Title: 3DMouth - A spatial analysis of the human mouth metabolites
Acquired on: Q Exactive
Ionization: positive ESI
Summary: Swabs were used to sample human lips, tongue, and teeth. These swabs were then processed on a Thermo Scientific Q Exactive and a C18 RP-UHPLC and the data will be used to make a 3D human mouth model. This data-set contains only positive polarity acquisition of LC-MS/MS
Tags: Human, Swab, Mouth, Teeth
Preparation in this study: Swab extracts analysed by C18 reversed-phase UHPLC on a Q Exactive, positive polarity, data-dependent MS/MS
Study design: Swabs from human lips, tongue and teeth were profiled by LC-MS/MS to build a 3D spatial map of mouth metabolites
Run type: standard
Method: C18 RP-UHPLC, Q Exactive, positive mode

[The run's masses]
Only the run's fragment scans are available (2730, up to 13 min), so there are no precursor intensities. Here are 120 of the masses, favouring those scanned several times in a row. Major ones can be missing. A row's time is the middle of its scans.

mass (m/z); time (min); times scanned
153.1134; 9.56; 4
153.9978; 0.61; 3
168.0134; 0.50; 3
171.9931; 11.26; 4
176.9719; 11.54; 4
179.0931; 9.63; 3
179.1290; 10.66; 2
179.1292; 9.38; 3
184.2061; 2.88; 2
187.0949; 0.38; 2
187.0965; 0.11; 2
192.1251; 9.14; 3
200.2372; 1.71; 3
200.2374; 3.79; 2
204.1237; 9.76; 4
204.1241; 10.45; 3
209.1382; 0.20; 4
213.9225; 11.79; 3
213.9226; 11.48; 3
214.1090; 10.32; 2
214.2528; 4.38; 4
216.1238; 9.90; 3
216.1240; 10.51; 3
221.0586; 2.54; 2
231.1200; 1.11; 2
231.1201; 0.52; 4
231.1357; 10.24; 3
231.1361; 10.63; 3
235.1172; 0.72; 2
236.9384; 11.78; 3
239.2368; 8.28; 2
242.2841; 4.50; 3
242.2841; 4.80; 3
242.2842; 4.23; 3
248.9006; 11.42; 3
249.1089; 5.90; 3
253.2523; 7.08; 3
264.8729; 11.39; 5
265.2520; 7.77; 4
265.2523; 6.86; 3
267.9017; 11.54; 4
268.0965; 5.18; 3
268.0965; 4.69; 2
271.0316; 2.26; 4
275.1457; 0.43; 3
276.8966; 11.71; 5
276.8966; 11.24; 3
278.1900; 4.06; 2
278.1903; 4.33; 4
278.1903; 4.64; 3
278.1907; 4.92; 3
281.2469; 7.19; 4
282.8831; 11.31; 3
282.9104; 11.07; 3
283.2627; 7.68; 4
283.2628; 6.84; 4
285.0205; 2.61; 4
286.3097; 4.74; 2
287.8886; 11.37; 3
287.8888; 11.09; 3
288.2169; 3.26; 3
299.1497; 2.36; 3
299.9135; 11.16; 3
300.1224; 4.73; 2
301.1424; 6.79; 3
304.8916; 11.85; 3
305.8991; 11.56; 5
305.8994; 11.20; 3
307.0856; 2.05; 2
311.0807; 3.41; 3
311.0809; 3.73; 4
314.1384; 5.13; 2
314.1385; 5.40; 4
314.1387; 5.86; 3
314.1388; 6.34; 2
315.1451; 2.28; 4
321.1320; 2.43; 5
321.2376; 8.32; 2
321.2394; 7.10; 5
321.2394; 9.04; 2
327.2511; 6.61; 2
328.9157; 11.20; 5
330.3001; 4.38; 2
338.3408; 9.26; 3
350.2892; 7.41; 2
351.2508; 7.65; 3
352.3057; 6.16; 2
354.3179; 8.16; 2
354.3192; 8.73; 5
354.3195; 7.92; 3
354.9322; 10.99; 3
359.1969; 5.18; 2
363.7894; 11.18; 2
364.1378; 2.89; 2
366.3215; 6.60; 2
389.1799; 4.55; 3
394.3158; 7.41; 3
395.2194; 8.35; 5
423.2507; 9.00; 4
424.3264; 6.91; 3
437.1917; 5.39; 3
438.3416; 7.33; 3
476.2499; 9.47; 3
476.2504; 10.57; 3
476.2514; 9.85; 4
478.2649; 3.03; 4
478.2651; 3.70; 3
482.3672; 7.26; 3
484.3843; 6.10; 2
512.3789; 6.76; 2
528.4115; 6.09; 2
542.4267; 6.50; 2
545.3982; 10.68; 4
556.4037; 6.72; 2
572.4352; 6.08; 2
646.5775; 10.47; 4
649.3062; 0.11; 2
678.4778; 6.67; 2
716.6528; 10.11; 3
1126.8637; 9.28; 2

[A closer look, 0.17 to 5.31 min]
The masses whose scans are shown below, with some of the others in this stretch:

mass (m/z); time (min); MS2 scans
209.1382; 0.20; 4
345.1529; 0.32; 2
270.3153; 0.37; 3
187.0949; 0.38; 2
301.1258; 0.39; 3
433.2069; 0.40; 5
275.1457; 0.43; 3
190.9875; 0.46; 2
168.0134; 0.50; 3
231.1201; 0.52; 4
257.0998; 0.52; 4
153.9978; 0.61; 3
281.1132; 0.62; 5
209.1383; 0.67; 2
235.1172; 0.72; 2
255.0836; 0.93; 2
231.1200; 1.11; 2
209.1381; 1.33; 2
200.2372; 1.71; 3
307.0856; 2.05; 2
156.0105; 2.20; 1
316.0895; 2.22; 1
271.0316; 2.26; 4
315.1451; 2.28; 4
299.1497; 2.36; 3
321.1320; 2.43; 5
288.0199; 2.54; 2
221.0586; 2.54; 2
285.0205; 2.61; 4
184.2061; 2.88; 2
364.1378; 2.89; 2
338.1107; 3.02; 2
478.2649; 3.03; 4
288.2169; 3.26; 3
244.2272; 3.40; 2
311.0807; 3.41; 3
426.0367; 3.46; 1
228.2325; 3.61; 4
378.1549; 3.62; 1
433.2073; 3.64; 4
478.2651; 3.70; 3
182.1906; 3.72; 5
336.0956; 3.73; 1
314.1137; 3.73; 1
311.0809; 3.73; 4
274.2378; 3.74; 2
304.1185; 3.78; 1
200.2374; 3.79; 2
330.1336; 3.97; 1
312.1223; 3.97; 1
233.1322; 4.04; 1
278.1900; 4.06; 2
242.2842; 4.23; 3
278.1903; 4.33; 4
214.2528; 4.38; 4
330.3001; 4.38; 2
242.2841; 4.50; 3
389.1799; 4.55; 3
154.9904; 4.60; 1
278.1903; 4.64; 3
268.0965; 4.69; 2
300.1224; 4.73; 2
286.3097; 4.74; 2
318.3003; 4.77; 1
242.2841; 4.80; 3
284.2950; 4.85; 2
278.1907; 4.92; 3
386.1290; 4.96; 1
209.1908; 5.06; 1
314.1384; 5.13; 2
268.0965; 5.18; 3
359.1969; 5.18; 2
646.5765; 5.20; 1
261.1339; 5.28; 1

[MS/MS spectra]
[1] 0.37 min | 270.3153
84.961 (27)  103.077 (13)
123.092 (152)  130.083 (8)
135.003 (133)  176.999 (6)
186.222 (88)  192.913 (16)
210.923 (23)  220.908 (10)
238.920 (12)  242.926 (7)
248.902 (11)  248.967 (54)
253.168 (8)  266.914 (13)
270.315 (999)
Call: Best ion formula, uncertain: C18H40N+. A better scan would help confirm this.

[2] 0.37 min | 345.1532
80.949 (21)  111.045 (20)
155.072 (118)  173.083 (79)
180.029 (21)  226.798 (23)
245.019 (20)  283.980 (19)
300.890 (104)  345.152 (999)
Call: Best ion formula, uncertain: C16H25O8+. Another ion of the same compound would help confirm this.
Peak formulas, by exact mass:
111.045 = C6H7O2+
155.072 = C8H11O3+
173.083 = C8H13O4+
345.152 = precursor

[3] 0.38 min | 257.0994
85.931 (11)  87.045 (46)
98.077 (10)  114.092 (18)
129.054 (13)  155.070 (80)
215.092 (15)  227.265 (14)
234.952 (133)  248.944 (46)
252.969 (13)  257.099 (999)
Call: Best ion formula, uncertain: C10H18NaO6+.

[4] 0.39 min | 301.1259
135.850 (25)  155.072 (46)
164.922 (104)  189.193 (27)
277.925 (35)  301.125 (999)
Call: Best ion formula, uncertain: C12H22NaO7+. A better scan would help confirm this.

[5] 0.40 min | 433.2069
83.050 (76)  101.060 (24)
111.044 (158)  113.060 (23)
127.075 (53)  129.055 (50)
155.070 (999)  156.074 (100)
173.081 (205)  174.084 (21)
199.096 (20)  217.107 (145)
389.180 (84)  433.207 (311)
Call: Tentatively 1,4,7,14,17,20-hexaoxacyclohexacosane-8,13,21,26-tetrone, O=C1CCCCC(=O)OCCOCCOC(=O)CCCCC(=O)OCCOCCO1 (C20H32O10, [M+H]+).
Peak formulas, by exact mass:
83.050 = C5H7O+
111.044 = C6H7O2+
127.075 = C7H11O2+
129.055 = C6H9O3+
155.070 = C8H11O3+
173.081 = C8H13O4+
217.107 = C10H17O5+
389.180 = C18H29O9+
433.207 = precursor
Chance of each structure for C20H32O10 [M+H]+:
1,4,7,14,17,20-hexaoxacyclohexacosane-8,13,21,26-tetrone, O=C1CCCCC(=O)OCCOCCOC(=O)CCCCC(=O)OCCOCCO1 67%
none of these 33%

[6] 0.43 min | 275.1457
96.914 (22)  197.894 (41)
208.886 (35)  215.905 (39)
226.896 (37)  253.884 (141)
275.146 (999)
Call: Likely inorganic or metal-containing ion.

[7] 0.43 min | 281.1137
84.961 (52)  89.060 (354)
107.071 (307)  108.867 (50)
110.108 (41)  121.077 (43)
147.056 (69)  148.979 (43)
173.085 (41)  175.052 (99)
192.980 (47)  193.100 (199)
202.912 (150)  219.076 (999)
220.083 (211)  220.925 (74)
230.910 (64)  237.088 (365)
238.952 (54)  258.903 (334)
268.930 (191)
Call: Best ion formula, uncertain: C13H17N2O5+.
Peak formulas, by exact mass:
89.060 = C4H9O2+
107.071 = C4H11O3+
121.077 = C7H9N2+
147.056 = C8H7N2O+
175.052 = C9H7N2O2+
193.100 = C10H13N2O2+
219.076 = C11H11N2O3+
237.088 = C11H13N2O4+

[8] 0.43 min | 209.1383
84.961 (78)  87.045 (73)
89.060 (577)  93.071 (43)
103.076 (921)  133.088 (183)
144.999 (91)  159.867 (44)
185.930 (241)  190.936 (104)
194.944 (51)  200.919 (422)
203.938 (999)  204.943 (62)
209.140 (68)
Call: The ion is C9H21O5+.

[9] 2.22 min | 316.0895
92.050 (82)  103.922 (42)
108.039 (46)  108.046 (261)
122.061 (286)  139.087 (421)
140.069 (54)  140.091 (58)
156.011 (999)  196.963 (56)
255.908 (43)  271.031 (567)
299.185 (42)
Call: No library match. No formula scored well. Neutral losses: C2H7N to 271.031. Low-mass fragments fit 92.050 C6H6N+.

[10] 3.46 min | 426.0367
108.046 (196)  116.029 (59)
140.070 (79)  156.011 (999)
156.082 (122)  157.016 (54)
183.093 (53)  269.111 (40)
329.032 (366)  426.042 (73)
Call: Ion C15H16N5O4S3+, likely [M+H]+ of C15H15N5O4S3; structure open. Likely class: Benzene and substituted derivatives.
Peak formulas, by exact mass:
108.046 = C6H6NO+
116.029 = C3H6N3S+
156.011 = C6H6NO2S+
156.082 = C11H10N+
426.042 = precursor
Chance of each structure for C15H15N5O4S3 [M+H]+:
Cc1nnc(NS(=O)(=O)c2ccc(NS(=O)(=O)c3ccc(N)cc3)cc2)s1 (in silico) 22%
none of these 78%

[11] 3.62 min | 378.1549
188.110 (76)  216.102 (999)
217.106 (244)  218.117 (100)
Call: The ion is C19H24NO7+.
Peak formulas, by exact mass:
216.102 = C13H14NO2+
218.117 = C13H16NO2+

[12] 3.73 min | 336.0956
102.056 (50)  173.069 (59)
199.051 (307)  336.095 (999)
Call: Ion C16H15N3NaO4+, likely [M+Na]+ of C16H15N3O4; structure open.
Peak formulas, by exact mass:
102.056 = C4H8NO2+
173.069 = C8H10N2NaO+
336.095 = precursor

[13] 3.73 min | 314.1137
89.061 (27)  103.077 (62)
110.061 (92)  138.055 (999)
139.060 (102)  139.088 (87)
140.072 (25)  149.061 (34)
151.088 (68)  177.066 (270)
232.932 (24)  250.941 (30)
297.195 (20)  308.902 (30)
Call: Appears at about the same time as scan 12, and the two masses fit one molecule, C16H15N3O4, as [M+Na]+ there and [M+H]+ here. The ion is then C16H16N3O4+.
Peak formulas, by exact mass:
110.061 = C6H8NO+
138.055 = C7H8NO2+
139.088 = C7H11N2O+
151.088 = C8H11N2O+
177.066 = C9H9N2O2+

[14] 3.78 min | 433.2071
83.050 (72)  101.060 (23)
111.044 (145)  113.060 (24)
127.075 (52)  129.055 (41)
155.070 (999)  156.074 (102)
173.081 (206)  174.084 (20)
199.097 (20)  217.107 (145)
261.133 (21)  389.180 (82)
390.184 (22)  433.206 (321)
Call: Tentatively 1,4,7,14,17,20-hexaoxacyclohexacosane-8,13,21,26-tetrone, O=C1CCCCC(=O)OCCOCCOC(=O)CCCCC(=O)OCCOCCO1 (C20H32O10, [M+H]+). Likely class: Carboxylic acids and derivatives.
Peak formulas, by exact mass:
83.050 = C5H7O+
111.044 = C6H7O2+
127.075 = C7H11O2+
129.055 = C6H9O3+
155.070 = C8H11O3+
173.081 = C8H13O4+
217.107 = C10H17O5+
389.180 = C18H29O9+
433.206 = precursor
Chance of each structure for C20H32O10 [M+H]+:
1,4,7,14,17,20-hexaoxacyclohexacosane-8,13,21,26-tetrone, O=C1CCCCC(=O)OCCOCCOC(=O)CCCCC(=O)OCCOCCO1 67%
none of these 33%

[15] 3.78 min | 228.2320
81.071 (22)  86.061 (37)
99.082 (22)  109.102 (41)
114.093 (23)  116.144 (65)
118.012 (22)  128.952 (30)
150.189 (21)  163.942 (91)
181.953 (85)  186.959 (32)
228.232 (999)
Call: Ion C14H30NO+, likely [M+H]+ of C14H29NO; structure open.

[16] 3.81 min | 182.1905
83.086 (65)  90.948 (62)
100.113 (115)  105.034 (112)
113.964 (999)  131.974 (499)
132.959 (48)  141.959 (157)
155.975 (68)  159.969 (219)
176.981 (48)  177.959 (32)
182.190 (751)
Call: The ion is C12H24N+. Much of the strong signal is not assigned to this ion.

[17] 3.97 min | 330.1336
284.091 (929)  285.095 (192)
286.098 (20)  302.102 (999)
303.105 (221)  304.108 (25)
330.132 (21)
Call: Ion C18H20NO5+, likely [M+H]+ of C18H19NO5; structure open.
Peak formulas, by exact mass:
284.091 = C16H14NO4+
302.102 = C16H16NO5+
330.132 = precursor

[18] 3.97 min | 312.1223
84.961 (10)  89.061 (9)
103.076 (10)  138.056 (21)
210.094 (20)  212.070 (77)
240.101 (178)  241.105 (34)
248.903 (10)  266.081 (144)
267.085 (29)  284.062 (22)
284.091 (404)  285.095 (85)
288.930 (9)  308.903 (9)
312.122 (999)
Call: Ion C18H18NO4+, likely [M+H]+ of C18H17NO4; structure open.
Peak formulas, by exact mass:
138.056 = C7H8NO2+
210.094 = C14H12NO+
212.070 = C13H10NO2+
240.101 = C15H14NO2+
266.081 = C16H12NO3+
284.091 = C16H14NO4+
312.122 = precursor

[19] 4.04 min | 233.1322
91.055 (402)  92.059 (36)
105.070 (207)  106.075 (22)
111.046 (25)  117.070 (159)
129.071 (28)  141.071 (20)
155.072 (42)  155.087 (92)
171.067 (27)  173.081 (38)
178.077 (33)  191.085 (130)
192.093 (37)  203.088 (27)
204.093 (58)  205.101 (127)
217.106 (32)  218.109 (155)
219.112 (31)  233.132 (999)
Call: The ion is C18H17+.
Peak formulas, by exact mass:
91.055 = C7H7+
105.070 = C8H9+
117.070 = C9H9+
129.071 = C10H9+
141.071 = C11H9+
155.087 = C12H11+
191.085 = C15H11+
203.088 = C16H11+
205.101 = C16H13+
233.132 = precursor

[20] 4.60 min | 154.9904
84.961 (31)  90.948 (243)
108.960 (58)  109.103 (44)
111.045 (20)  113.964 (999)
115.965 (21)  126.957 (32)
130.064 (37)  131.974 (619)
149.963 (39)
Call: Likely inorganic or metal-containing ion.

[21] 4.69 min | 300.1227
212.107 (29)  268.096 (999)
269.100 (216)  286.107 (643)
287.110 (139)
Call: Ion C17H18NO4+, likely [M+H]+ of C17H17NO4; structure open. Likely class: Coumarins and derivatives.
Peak formulas, by exact mass:
268.096 = C16H14NO3+
286.107 = C16H16NO4+
Chance of each structure for C17H17NO4 [M+H]+:
COC(=O)c1cc2cc3c4c(c2oc1=O)CCCN4CCC3 (in silico) 20%
none of these 80%

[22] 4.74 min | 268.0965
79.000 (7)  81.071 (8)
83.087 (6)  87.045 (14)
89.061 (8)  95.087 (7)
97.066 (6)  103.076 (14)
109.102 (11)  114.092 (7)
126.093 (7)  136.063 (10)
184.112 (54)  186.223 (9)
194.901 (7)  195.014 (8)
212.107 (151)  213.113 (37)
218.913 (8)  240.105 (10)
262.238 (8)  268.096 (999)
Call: The ion is C16H14NO3+. Likely class: Coumarins and derivatives.
Peak formulas, by exact mass:
81.071 = C6H9+
87.045 = C4H7O2+
97.066 = C6H9O+
184.112 = C13H14N+
212.107 = C14H14NO+
240.105 = C15H14NO2+
268.096 = precursor

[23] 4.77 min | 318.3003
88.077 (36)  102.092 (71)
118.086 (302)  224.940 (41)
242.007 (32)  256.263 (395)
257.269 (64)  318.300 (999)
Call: Best ion formula, uncertain: C18H40NO3+.
Peak formulas, by exact mass:
88.077 = C4H10NO+
102.092 = C5H12NO+
118.086 = C5H12NO2+
256.263 = C16H34NO+
318.300 = precursor

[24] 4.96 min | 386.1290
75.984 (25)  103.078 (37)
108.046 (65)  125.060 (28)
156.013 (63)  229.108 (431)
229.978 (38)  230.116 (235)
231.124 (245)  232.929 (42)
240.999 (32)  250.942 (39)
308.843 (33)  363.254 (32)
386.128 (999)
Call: Ion C18H20N5O3S+, likely [M+H]+ of C18H19N5O3S; structure open. Likely class: Benzene and substituted derivatives.
Peak formulas, by exact mass:
108.046 = C6H6NO+
125.060 = C7H9O2+
156.013 = C6H6NO2S+
229.108 = C12H13N4O+
231.124 = C12H15N4O+
386.128 = precursor
Chance of each structure for C18H19N5O3S [M+H]+:
Nc1ccc(S(=O)(=O)Nc2nc3ccccc3nc2N2CCOCC2)cc1 11%
none of these 89%

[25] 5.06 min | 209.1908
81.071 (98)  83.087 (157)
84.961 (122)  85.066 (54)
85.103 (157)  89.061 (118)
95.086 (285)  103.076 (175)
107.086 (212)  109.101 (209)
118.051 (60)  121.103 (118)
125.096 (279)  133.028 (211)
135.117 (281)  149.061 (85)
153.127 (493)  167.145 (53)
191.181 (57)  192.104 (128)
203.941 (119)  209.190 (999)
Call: The ion is C14H25O+.
Peak formulas, by exact mass:
81.071 = C6H9+
83.087 = C6H11+
85.066 = C5H9O+
85.103 = C6H13+
95.086 = C7H11+
107.086 = C8H11+
109.101 = C8H13+
121.103 = C9H13+
125.096 = C8H13O+
135.117 = C10H15+
153.127 = C10H17O+
167.145 = C11H19O+
191.181 = C14H23+
209.190 = precursor

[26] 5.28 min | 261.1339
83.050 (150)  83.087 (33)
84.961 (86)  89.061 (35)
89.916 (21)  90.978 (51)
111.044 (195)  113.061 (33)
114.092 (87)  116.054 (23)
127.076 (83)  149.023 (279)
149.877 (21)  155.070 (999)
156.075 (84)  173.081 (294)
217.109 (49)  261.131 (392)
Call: Reads as magnesium adduct ion (MgC12H19N3O2+).

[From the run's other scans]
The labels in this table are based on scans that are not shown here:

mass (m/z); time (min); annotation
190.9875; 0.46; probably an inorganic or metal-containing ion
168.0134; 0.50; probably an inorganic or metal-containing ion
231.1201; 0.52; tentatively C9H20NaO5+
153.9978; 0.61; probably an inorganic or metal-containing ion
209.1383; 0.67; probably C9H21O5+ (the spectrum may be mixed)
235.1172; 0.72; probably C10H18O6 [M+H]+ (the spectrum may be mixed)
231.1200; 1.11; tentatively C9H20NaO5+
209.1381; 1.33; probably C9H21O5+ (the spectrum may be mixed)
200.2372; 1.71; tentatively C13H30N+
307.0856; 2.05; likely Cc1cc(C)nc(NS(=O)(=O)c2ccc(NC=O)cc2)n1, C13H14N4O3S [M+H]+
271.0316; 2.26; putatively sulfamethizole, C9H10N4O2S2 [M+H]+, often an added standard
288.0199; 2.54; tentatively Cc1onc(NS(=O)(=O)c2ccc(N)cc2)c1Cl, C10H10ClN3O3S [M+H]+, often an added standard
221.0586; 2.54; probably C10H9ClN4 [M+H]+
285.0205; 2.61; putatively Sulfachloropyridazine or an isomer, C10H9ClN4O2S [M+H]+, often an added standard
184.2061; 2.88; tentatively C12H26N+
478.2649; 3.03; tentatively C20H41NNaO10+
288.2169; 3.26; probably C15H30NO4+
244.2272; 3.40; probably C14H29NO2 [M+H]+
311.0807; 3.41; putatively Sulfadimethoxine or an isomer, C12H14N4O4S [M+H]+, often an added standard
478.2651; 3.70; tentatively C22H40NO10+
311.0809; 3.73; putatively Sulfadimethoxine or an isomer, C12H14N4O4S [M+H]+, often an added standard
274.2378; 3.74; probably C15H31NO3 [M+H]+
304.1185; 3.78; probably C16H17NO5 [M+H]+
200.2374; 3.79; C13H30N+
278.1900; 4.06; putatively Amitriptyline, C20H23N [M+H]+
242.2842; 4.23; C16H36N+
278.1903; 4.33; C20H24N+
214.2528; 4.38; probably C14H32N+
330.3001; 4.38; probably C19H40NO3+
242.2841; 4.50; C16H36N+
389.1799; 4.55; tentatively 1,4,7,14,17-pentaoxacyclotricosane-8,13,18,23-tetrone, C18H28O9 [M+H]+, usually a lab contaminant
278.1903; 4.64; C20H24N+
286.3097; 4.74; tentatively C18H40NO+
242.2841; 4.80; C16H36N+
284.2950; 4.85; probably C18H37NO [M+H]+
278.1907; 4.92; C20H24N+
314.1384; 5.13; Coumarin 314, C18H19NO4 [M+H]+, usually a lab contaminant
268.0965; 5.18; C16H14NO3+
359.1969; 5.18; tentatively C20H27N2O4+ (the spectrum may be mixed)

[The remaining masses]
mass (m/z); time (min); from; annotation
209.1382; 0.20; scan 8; probably C9H21O5+
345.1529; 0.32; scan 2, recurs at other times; tentatively C16H25O8+ (perhaps background, or a peak's tail)
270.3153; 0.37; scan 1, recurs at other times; tentatively C18H40N+ (perhaps background, or a peak's tail)
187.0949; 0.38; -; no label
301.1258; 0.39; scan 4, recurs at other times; tentatively C12H22NaO7+ (perhaps background, or a peak's tail)
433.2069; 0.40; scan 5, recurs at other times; tentatively 1,4,7,14,17,20-hexaoxacyclohexacosane-8,13,21,26-tetrone, C20H32O10 [M+H]+, usually a lab contaminant (perhaps background, or a peak's tail)
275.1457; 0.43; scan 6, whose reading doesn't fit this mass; no label
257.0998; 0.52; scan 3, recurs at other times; tentatively C10H18NaO6+ (perhaps background, or a peak's tail)
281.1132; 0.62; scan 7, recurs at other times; tentatively C13H17N2O5+ (perhaps background, or a peak's tail)
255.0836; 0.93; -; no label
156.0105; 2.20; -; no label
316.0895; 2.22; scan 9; no label
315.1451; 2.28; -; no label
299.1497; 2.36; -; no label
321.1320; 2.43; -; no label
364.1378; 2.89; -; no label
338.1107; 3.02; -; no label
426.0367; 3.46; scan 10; probably C15H15N5O4S3 [M+H]+
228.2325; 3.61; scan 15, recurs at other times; probably C14H29NO [M+H]+ (perhaps background, or a peak's tail)
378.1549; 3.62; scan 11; C19H24NO7+
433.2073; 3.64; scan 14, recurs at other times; tentatively 1,4,7,14,17,20-hexaoxacyclohexacosane-8,13,21,26-tetrone, C20H32O10 [M+H]+, usually a lab contaminant (perhaps background, or a peak's tail)
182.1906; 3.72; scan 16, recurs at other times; probably C12H24N+ (the spectrum may be mixed) (perhaps background, or a peak's tail)
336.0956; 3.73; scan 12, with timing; probably [M+Na]+ of the molecule that gives 314.1137 (C16H15N3O4)
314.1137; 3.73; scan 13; probably C16H15N3O4 [M+H]+
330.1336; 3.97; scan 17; probably C18H19NO5 [M+H]+
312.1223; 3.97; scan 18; probably C18H17NO4 [M+H]+
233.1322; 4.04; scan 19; C18H17+
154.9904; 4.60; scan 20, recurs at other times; probably an inorganic or metal-containing ion (perhaps background, or a peak's tail)
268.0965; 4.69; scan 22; C16H14NO3+
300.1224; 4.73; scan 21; probably C17H17NO4 [M+H]+
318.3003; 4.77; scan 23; tentatively C18H40NO3+
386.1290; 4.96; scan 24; probably C18H19N5O3S [M+H]+
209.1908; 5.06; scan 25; C14H25O+
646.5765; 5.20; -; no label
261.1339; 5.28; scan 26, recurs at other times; probably a magnesium adduct ion (perhaps background, or a peak's tail)

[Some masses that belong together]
- At 3.73 min, 2 masses probably come from one molecule, C16H15N3O4: 314.1137 [M+H]+ and 336.0956 [M+Na]+.